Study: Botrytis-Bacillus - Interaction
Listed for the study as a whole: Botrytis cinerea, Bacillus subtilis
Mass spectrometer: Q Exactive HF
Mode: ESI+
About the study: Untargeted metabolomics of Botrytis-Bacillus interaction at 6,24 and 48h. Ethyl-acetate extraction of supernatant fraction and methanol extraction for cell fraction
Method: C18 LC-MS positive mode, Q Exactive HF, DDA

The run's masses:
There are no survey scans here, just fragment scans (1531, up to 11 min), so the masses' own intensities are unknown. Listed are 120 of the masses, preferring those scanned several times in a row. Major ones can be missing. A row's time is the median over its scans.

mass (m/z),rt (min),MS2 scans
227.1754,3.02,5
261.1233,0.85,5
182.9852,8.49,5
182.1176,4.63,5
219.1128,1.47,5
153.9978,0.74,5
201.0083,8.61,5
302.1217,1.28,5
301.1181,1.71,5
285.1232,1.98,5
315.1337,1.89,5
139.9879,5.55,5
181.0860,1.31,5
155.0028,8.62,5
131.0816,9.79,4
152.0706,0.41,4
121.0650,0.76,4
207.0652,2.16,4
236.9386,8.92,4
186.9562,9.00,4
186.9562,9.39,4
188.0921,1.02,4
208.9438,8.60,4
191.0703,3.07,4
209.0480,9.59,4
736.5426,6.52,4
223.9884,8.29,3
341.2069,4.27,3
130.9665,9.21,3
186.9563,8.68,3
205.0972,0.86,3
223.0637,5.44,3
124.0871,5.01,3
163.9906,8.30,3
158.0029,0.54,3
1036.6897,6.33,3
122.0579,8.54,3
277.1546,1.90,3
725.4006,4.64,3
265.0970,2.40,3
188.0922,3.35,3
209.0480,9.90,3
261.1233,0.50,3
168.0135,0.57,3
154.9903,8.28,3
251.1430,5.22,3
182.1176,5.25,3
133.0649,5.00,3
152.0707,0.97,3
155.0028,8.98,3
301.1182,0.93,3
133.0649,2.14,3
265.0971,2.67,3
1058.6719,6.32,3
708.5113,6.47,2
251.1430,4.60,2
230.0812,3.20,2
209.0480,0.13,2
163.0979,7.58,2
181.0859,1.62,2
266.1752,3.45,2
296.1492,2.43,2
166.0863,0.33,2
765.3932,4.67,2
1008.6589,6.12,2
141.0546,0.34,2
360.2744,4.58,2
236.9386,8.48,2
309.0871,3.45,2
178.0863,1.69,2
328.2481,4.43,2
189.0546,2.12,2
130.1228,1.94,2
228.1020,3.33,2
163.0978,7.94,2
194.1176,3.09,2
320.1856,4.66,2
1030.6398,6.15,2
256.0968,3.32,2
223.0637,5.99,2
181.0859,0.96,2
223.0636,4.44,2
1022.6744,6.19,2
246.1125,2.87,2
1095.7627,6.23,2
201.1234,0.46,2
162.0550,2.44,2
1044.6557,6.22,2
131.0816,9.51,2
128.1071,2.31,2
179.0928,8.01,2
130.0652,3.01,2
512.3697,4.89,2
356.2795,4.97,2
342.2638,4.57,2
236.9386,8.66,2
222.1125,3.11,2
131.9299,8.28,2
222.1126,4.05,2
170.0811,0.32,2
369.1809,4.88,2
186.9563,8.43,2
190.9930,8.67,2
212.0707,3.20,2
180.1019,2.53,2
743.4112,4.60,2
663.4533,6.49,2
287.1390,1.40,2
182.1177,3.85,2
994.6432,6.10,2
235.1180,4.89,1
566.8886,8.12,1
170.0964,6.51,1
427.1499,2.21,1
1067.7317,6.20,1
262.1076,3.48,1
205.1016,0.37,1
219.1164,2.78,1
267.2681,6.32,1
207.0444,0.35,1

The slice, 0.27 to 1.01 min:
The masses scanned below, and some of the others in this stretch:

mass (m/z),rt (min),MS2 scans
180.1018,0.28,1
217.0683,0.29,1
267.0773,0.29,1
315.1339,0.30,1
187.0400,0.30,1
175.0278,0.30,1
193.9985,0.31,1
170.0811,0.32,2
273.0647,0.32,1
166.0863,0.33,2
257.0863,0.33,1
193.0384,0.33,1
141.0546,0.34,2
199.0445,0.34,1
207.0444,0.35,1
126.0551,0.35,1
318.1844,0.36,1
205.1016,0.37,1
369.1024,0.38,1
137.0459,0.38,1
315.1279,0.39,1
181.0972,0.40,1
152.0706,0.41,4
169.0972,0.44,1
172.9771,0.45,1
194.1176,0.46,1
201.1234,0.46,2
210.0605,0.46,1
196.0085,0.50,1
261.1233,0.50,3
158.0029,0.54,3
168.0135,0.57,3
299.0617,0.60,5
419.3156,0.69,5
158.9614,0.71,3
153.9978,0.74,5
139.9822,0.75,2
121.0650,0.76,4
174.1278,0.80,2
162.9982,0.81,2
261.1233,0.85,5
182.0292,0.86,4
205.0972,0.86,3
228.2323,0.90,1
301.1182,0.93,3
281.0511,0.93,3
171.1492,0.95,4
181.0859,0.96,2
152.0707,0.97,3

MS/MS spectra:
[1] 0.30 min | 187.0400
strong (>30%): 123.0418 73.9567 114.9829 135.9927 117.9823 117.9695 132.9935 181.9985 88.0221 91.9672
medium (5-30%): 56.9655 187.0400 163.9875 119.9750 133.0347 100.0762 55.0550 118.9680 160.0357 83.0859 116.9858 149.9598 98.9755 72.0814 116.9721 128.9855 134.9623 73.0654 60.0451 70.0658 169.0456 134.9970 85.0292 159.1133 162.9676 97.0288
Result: Fragments with one fitting formula: 70.0658 C4H8N+. No formula scored well. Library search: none.

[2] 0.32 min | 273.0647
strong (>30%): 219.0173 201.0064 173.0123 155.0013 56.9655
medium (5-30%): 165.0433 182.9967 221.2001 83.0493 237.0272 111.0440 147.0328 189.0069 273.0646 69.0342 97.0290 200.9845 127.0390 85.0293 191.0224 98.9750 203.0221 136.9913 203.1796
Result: Fragments with one fitting formula: 127.0390 C6H7O3+, 111.0440 C6H7O2+, 97.0290 C5H5O2+, 83.0493 C5H7O+. No formula scored well. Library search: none.

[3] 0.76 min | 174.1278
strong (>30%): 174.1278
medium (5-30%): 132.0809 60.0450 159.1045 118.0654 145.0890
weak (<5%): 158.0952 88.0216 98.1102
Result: Likely 2,2,4-Trimethyl-1,2-dihydroquinoline, CC1=CC(C)(C)Nc2ccccc21 (C12H15N, [M+H]+). (p = 0.82). Likely class: Quinolines and derivatives.
Assigned peaks:
  118.0654 = C8H8N+ loss of C4H8
  132.0809 = C9H10N+ loss of C3H6
  145.0890 = C10H11N+•
  159.1045 = C11H13N+•
  174.1278 = C12H16N+ precursor
Possible structures for C12H15N [M+H]+ (probability):
  0.82 2,2,4-Trimethyl-1,2-dihydroquinoline, CC1=CC(C)(C)Nc2ccccc21
  0.18 none of these

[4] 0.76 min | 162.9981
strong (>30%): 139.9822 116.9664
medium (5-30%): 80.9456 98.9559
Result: Likely inorganic or metal-containing ion. (p = 0.80)

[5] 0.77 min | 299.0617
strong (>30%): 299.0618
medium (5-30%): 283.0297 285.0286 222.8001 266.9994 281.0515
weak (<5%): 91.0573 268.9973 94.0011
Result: Likely metal adduct ion. (p = 0.52)

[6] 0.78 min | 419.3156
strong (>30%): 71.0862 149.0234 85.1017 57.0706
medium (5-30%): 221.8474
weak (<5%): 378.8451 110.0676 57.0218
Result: C26H43O4+; most likely C26H42O4 as [M+H]+. No structure assigned. (p = 0.97).
Assigned peaks:
  57.0706 = C4H9+
  71.0862 = C5H11+
  85.1017 = C6H13+
  149.0234 = C8H5O3+

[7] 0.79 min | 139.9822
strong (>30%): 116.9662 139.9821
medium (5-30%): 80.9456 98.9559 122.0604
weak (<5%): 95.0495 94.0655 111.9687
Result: Likely inorganic or metal-containing ion. (p = 0.80)

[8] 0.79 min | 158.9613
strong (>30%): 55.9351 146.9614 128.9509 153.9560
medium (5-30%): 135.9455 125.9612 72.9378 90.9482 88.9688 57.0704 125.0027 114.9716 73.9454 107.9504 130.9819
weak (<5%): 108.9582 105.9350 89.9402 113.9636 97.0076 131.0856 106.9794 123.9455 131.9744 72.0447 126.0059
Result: Likely salt cluster ion. (p = 0.80)

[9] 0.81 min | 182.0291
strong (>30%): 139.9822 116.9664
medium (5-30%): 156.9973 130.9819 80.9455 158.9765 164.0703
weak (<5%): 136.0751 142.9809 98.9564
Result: Likely inorganic or metal-containing ion. (p = 0.80)

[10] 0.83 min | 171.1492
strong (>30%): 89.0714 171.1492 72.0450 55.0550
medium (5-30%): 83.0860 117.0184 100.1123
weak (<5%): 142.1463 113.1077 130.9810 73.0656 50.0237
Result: C9H19N2O+; most likely C9H18N2O as [M+H]+. No structure assigned. (p = 0.88).
Assigned peaks:
  55.0550 = C4H7+ loss of C5H12N2O
  72.0450 = C3H6NO+ loss of C6H13N
  83.0860 = C6H11+ loss of C3H8N2O
  89.0714 = C3H9N2O+ loss of C6H10
  100.1123 = C6H14N+ loss of C3H5NO
  171.1492 = C9H19N2O+ precursor
Possible structures for C9H18N2O [M+H]+ (probability):
  0.27 3-Cyclohexyl-1,1-dimethylurea, CN(C)C(=O)NC1CCCCC1
  0.73 none of these

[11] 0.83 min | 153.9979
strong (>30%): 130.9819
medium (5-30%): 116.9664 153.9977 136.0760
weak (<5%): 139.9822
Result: Likely inorganic or metal-containing ion. (p = 0.80)

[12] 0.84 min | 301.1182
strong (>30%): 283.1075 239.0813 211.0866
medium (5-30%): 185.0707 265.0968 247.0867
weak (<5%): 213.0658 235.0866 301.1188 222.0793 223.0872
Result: [M+H]+ of C16H16N2O4; best candidate, uncertain: 3,4,5-trihydroxy-1-(9H-pyrido[3,4-b]indol-1-yl)pentan-1-one, O=C(CC(O)C(O)CO)c1nccc2c1[nH]c1ccccc12. (p = 0.64). Likely class: Harmala alkaloids.
Assigned peaks:
  185.0707 = C11H9N2O+ loss of C5H8O3
  211.0866 = C13H11N2O+ loss of C3H6O3
  213.0658 = C12H9N2O2+ loss of C4H8O2
  235.0866 = C15H11N2O+
  239.0813 = C14H11N2O2+ loss of C2H6O2
  247.0867 = C16H11N2O+ loss of 3 H2O
  265.0968 = C16H13N2O2+ loss of 2 H2O
  283.1075 = C16H15N2O3+ loss of H2O
  301.1188 = C16H17N2O4+ precursor
Possible structures for C16H16N2O4 [M+H]+ (probability):
  0.64 3,4,5-trihydroxy-1-(9H-pyrido[3,4-b]indol-1-yl)pentan-1-one, O=C(CC(O)C(O)CO)c1nccc2c1[nH]c1ccccc12
  0.03 3,4,5-trihydroxy-2-(9H-pyrido[3,4-b]indol-1-yl)pentanal, O=CC(c1nccc2c1[nH]c1ccccc12)C(O)C(O)CO
  0.33 none of these

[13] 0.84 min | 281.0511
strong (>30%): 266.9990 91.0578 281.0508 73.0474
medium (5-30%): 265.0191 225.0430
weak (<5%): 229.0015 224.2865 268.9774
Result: Likely siloxane background ion. (p = 0.95)

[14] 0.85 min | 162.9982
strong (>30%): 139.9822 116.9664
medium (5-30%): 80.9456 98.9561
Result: Likely inorganic or metal-containing ion. (p = 0.80)

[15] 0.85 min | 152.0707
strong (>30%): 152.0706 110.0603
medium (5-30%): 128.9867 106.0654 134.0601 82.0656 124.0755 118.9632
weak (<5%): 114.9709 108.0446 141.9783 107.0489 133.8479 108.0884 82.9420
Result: Likely Acetaminophen, CC(=O)Nc1ccc(O)cc1 (C8H9NO2, [M+H]+). (p = 0.81).
Assigned peaks:
  82.0656 = C5H8N+ loss of C3H2O2
  106.0654 = C7H8N+ loss of CH2O2
  108.0446 = C6H6NO+ loss of C2H4O
  110.0603 = C6H8NO+ loss of C2H2O
  124.0755 = C7H10NO+ loss of CO
  134.0601 = C8H8NO+ loss of H2O
  152.0706 = C8H10NO2+ precursor
Possible structures for C8H9NO2 [M+H]+ (probability):
  0.81 Acetaminophen, CC(=O)Nc1ccc(O)cc1
  0.19 none of these

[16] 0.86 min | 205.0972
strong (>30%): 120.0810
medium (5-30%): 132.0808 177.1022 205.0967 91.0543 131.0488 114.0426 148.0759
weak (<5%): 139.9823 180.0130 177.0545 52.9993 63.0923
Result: [M+H]+ of C11H12N2O2; a weak lead is O=C1CNC(=O)C(Cc2ccccc2)N1 or something close to it. (p = 0.57). Likely class: Carboxylic acids and derivatives.
Assigned peaks:
  91.0543 = C7H7+ loss of C4H6N2O2
  120.0810 = C8H10N+ loss of C3H3NO2
  131.0488 = C9H7O+ loss of C2H6N2O
  132.0808 = C9H10N+ loss of C2H3NO2
  148.0759 = C9H10NO+ loss of C2H3NO
  177.1022 = C10H13N2O+ loss of CO
  205.0967 = C11H13N2O2+ precursor

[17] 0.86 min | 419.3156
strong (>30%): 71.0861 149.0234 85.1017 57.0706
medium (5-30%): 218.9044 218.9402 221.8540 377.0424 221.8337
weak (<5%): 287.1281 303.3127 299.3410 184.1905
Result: C26H43O4+; most likely C26H42O4 as [M+H]+. No structure assigned. (p = 0.96). Likely class: Benzene and substituted derivatives.
Assigned peaks:
  57.0706 = C4H9+
  71.0861 = C5H11+
  85.1017 = C6H13+
  149.0234 = C8H5O3+

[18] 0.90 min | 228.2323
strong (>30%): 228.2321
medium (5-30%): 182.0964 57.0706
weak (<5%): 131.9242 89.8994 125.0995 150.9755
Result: Tentative composition C14H30NO+. This scan alone may not settle the call.

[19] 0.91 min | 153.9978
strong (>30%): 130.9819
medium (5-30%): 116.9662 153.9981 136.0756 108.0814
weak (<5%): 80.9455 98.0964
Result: Likely inorganic or metal-containing ion. (p = 0.80)

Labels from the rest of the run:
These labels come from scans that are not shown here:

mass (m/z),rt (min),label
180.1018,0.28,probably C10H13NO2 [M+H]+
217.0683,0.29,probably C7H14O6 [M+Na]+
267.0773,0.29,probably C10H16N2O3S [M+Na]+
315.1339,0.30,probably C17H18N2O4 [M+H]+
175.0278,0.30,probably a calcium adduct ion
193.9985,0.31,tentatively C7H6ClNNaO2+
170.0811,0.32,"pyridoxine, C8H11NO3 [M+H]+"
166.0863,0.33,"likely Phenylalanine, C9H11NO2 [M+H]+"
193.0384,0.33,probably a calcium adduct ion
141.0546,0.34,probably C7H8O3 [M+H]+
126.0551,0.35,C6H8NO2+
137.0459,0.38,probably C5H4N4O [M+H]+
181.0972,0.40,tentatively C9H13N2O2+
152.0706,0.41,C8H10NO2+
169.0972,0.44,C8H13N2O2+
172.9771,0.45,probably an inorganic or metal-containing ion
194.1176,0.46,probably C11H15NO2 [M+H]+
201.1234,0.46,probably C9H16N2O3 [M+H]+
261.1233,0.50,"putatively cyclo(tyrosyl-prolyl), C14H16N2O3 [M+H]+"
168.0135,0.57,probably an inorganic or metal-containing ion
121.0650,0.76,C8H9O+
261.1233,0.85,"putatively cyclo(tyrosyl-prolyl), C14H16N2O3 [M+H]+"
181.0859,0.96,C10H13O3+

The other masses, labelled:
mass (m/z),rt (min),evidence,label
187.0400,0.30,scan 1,no label
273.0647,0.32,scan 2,no label
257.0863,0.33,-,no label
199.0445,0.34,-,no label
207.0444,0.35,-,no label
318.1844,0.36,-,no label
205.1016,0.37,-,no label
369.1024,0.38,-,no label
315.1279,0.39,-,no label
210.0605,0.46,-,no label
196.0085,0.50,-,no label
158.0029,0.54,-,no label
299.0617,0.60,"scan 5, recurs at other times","probably a metal adduct ion (perhaps background, or a peak's tail)"
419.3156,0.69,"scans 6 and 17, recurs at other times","probably C26H42O4 [M+H]+ (perhaps background, or a peak's tail)"
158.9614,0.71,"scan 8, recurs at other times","probably a salt cluster ion (perhaps background, or a peak's tail)"
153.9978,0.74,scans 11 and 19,probably an inorganic or metal-containing ion
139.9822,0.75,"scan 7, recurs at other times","probably an inorganic or metal-containing ion (perhaps background, or a peak's tail)"
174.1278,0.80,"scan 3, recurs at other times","likely 2,2,4-Trimethyl-1,2-dihydroquinoline, C12H15N [M+H]+, usually a lab contaminant (perhaps background, or a peak's tail)"
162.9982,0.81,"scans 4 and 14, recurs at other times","probably an inorganic or metal-containing ion (perhaps background, or a peak's tail)"
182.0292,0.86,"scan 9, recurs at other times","probably an inorganic or metal-containing ion (perhaps background, or a peak's tail)"
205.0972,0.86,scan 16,"tentatively O=C1CNC(=O)C(Cc2ccccc2)N1 or an isomer, C11H12N2O2 [M+H]+"
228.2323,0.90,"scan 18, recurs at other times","tentatively C14H30NO+ (perhaps background, or a peak's tail)"
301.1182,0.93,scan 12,"tentatively 3,4,5-trihydroxy-1-(9H-pyrido[3,4-b]indol-1-yl)pentan-1-one, C16H16N2O4 [M+H]+"
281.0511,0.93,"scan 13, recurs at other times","probably a siloxane background ion (perhaps background, or a peak's tail)"
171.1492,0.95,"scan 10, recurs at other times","probably C9H18N2O [M+H]+ (perhaps background, or a peak's tail)"
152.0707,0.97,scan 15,"likely Acetaminophen, C8H9NO2 [M+H]+"